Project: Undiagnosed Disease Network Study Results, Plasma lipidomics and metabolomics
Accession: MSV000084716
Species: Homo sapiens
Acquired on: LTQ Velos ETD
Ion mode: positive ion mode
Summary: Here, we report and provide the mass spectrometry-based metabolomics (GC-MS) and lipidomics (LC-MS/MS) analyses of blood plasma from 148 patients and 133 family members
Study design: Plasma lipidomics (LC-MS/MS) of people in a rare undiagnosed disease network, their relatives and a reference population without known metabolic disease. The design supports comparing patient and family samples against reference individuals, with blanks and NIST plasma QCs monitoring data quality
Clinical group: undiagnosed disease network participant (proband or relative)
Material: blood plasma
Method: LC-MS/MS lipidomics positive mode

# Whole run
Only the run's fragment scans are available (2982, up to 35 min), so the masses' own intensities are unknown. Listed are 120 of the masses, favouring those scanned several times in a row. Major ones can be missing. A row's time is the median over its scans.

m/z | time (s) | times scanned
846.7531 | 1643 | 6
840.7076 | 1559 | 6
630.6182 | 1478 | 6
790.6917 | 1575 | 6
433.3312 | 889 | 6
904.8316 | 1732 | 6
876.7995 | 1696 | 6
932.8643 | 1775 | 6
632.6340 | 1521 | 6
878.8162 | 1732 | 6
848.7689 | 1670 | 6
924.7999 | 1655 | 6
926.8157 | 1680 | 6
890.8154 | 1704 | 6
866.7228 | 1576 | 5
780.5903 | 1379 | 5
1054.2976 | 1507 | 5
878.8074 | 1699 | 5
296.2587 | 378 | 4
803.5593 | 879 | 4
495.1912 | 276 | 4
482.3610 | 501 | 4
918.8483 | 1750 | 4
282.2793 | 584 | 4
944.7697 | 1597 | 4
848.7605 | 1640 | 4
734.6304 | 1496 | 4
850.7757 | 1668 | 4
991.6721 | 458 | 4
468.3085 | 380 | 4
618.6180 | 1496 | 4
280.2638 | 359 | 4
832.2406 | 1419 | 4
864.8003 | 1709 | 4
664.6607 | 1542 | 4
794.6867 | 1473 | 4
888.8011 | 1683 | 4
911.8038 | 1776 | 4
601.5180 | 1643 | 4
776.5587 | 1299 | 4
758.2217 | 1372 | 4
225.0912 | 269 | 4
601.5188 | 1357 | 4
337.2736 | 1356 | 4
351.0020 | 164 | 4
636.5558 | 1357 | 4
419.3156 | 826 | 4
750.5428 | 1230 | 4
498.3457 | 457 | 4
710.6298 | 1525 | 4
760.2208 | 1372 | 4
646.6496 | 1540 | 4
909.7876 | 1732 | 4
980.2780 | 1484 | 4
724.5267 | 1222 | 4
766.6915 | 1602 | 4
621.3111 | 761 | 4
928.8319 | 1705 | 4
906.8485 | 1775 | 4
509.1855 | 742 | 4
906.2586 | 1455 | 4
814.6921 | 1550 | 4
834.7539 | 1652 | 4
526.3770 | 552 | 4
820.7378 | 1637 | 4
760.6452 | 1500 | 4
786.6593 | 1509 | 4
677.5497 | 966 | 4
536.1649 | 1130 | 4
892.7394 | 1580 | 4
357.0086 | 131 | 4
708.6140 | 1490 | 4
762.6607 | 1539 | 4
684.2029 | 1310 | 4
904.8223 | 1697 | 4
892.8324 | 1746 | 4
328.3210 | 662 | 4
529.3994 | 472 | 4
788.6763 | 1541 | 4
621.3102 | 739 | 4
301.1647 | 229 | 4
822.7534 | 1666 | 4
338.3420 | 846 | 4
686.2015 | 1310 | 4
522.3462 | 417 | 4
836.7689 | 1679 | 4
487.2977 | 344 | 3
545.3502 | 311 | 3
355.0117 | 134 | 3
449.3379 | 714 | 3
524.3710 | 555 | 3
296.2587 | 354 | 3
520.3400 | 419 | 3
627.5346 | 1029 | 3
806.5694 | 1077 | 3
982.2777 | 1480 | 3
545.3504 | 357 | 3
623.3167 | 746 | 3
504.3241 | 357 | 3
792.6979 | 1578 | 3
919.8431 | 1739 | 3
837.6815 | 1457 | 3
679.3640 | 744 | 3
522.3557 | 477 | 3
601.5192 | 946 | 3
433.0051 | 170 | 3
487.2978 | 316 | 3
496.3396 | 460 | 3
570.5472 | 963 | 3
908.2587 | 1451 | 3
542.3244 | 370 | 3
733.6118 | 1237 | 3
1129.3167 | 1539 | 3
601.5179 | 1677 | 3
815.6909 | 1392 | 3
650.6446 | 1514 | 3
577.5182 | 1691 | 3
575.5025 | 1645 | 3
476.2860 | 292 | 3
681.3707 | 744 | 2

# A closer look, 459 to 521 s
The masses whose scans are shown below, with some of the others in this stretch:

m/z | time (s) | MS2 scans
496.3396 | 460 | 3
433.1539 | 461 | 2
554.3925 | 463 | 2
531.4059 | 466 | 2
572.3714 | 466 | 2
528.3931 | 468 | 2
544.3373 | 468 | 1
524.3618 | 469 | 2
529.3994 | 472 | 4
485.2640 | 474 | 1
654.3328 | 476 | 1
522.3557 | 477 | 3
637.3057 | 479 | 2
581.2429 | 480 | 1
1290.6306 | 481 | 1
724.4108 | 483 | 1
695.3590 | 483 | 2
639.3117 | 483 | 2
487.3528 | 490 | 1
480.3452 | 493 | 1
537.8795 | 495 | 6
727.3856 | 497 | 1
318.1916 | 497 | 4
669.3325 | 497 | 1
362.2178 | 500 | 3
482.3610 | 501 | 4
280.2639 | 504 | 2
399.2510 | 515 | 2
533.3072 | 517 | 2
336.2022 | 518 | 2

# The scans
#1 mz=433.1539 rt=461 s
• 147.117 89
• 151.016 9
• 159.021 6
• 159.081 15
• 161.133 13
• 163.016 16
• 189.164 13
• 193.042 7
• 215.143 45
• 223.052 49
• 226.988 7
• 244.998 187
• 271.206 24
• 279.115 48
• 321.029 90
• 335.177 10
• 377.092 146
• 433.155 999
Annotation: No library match. Tentative formulas, best first: C24H27NaO4P+, score 0.24. Mass differences fit C4H8 to 377.092. Fragments with one fitting formula: 161.133 C12H17+, 147.117 C11H15+.

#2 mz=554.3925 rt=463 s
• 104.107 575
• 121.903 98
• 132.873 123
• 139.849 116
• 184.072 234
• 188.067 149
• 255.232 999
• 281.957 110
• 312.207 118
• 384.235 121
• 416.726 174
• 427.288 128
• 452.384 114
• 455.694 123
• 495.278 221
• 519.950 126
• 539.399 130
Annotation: Ion formula probably C26H57N3O7P+. A better scan would help confirm this. Estimated probability 0.70.
Peak formulas, by exact mass:
  452.384 C26H50N3O3+
  255.232 C16H31O2+
  188.067 C6H10N3O4+
  184.072 C7H10N3O3+
  104.107 C5H14NO+

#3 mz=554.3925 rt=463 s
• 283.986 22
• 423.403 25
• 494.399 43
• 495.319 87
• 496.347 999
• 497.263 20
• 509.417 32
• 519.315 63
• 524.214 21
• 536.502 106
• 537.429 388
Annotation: Ion formula probably C26H57N3O7P+. A better scan would help confirm this.

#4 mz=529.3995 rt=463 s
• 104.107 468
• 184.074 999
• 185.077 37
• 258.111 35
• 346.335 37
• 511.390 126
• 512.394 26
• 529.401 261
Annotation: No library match. No confident formula. Mass differences fit H2O to 511.390. Fragments with one fitting formula: 104.107 C5H14NO+. Often a marker: 104.107 (choline); isomers are possible.

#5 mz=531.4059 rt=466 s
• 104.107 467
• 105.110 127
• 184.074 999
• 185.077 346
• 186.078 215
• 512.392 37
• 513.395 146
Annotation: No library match. No confident formula. Mass differences fit H2O to 513.395. Fragments with one fitting formula: 104.107 C5H14NO+. Often a marker: 104.107 (choline); isomers are possible.

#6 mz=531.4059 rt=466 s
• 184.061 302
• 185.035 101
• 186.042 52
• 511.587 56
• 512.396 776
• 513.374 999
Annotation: Ion formula probably C33H55O5+. A better scan would help confirm this. Much of the strong signal is not assigned to this ion.

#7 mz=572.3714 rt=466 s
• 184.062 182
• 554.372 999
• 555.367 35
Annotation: Composition C30H55NO7P+; not identified further. A better scan would help confirm this. Much of the strong signal is not assigned to this ion.

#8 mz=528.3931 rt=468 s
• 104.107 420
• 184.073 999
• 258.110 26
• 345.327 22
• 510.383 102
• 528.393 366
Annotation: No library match. No confident formula. Mass differences fit H2O to 510.383. Fragments with one fitting formula: 104.107 C5H14NO+. Often a marker: 104.107 (choline); isomers are possible.

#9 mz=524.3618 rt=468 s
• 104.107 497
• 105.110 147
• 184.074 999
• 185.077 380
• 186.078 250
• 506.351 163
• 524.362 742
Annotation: Composition C26H53NO7P+; not identified further. The selected precursor is its M+2 isotope peak. Estimated probability 0.98.

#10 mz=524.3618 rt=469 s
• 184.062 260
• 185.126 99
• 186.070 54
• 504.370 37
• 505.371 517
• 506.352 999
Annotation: Ion formula probably C26H53NO7P+. The selected precursor is its M+2 isotope peak.

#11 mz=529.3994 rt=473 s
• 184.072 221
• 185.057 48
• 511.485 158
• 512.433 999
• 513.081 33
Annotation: Ion formula probably C32H53N2O4+. A better scan would help confirm this. Much of the strong signal is not assigned to this ion.

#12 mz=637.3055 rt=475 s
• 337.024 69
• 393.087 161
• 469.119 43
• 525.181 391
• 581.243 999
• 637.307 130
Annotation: Ion formula probably C33H51O8P2+. This ion alone may not settle the call. Estimated probability 0.72.
Peak formulas, by exact mass:
  637.307 C33H51O8P2+ precursor
  581.243 C29H43O8P2+
  525.181 C25H35O8P2+
  469.119 C21H27O8P2+
  393.087 C15H23O8P2+
  337.024 C11H15O8P2+

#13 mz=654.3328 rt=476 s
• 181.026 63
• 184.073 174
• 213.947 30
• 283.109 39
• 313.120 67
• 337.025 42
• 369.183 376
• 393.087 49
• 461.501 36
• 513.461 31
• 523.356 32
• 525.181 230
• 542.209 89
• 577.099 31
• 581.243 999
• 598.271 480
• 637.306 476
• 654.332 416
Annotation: Ion formula probably C33H54NO8P2+. A better scan would help confirm this. Estimated probability 0.78.
Peak formulas, by exact mass:
  654.332 C33H54NO8P2+ precursor
  637.306 C33H51O8P2+
  598.271 C29H46NO8P2+
  581.243 C29H43O8P2+
  542.209 C25H38NO8P2+
  525.181 C25H35O8P2+
  393.087 C15H23O8P2+
  369.183 C19H30O5P+
  313.120 C15H22O5P+
  184.073 C5H15NO4P+
  181.026 C5H10O5P+

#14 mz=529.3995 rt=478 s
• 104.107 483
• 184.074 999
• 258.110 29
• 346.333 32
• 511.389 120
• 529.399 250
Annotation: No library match. Tentative formulas, best first: C32H53N2O4+, score 0.84; C25H58N2O7P+, score 0.13. The first would be C32H52N2O4 as [M+H]+. Assuming C32H53N2O4+: fragments: 511.389 C32H51N2O3+, 104.107 C5H14NO+. Mass differences fit H2O to 511.389.

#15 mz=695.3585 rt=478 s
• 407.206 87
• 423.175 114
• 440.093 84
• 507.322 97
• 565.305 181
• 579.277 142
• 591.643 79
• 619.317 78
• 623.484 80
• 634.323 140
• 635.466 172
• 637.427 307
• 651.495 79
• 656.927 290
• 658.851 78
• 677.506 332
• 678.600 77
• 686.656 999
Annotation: Ion formula probably C35H57N2O8P2+. This ion alone may not settle the call.

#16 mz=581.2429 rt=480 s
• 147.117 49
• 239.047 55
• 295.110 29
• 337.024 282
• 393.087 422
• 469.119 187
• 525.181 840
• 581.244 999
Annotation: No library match. Tentative formulas, best first: C29H43O8P2+, score 0.18. Mass differences fit C4H8 to 525.181. Fragments with one fitting formula: 147.117 C11H15+.

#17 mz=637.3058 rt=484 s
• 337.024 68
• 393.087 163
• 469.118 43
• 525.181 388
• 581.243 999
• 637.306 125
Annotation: Ion formula probably C33H51O8P2+. This ion alone may not settle the call. Estimated probability 0.73.
Peak formulas, by exact mass:
  637.306 C33H51O8P2+ precursor
  581.243 C29H43O8P2+
  525.181 C25H35O8P2+
  469.118 C21H27O8P2+
  393.087 C15H23O8P2+
  337.024 C11H15O8P2+

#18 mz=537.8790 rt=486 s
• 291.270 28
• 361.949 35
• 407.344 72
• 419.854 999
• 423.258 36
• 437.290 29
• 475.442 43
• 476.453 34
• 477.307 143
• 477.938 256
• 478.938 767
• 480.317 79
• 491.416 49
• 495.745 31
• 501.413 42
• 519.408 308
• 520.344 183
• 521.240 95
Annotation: Reads as inorganic or metal-containing ion. A better scan would help confirm this. Estimated probability 0.78.

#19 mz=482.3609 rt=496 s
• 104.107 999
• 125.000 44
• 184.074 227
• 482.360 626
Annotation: Probably LPC O-16:0, C24H52NO6P, as [M+H]+. Estimated probability 0.84.
Peak formulas, by exact mass:
  482.360 C24H53NO6P+ precursor
  184.074 C5H15NO4P+
  125.000 C2H6O4P+
  104.107 C5H14NO+

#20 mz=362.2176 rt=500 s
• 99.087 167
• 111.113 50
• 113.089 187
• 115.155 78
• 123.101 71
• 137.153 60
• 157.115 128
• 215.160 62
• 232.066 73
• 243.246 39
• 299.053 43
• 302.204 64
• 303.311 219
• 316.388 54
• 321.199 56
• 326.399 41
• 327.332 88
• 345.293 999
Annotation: Composition C17H32NO7+; not identified further. A better scan would help confirm this.

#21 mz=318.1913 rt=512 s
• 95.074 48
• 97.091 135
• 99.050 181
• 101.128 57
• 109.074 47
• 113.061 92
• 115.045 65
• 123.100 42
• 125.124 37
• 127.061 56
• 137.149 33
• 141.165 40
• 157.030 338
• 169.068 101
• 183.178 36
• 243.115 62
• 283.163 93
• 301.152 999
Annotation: Ion formula probably C15H28NO6+. A better scan would help confirm this.

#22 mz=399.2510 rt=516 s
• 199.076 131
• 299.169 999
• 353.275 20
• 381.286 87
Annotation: Composition C18H40O7P+; not identified further. A better scan would help confirm this. Much of the strong signal is not assigned to this ion.

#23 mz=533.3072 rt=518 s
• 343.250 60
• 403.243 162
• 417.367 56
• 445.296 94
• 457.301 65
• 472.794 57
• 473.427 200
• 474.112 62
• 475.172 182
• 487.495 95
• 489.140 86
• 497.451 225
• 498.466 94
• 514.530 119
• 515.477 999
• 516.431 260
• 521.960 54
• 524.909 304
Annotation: Ion formula probably C28H46NaO8+. A better scan would help confirm this.

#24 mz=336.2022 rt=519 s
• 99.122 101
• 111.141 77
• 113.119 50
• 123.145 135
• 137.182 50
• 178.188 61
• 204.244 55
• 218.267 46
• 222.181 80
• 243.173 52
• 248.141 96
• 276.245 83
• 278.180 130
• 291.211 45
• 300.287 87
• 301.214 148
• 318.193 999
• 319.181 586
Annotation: Ion formula probably C16H26N5O3+.

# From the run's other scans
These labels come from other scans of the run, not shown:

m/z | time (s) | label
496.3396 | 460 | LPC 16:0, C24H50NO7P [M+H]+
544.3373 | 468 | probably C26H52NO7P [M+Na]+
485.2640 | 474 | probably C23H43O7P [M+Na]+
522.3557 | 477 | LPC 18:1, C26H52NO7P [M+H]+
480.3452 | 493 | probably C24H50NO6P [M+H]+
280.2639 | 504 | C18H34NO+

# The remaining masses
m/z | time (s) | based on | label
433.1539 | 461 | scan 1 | unlabelled
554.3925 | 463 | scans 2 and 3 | tentatively C26H57N3O7P+
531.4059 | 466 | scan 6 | tentatively C33H55O5+ (the spectrum may be mixed)
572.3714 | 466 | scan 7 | probably C30H55NO7P+ (the spectrum may be mixed)
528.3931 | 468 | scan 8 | unlabelled
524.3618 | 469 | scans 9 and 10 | perhaps an isotope peak of C26H53NO7P+
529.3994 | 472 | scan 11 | tentatively C32H53N2O4+ (the spectrum may be mixed)
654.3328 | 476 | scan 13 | tentatively C33H54NO8P2+
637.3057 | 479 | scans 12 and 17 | tentatively C33H51O8P2+
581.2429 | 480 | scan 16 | unlabelled
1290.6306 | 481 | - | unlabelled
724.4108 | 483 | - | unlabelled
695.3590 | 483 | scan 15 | tentatively C35H57N2O8P2+
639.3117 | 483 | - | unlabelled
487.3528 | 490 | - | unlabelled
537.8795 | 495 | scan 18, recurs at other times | probably an inorganic or metal-containing ion (perhaps background, or a peak's tail)
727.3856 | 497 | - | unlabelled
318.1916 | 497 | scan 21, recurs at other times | tentatively C15H28NO6+ (perhaps background, or a peak's tail)
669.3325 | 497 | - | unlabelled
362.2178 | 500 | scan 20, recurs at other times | probably C17H32NO7+ (perhaps background, or a peak's tail)
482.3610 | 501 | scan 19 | likely LPC O-16:0, C24H52NO6P [M+H]+
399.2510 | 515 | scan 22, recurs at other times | probably C18H40O7P+ (the spectrum may be mixed) (perhaps background, or a peak's tail)
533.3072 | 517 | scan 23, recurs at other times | tentatively C28H46NaO8+ (perhaps background, or a peak's tail)
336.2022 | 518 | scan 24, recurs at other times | tentatively C16H26N5O3+ (perhaps background, or a peak's tail)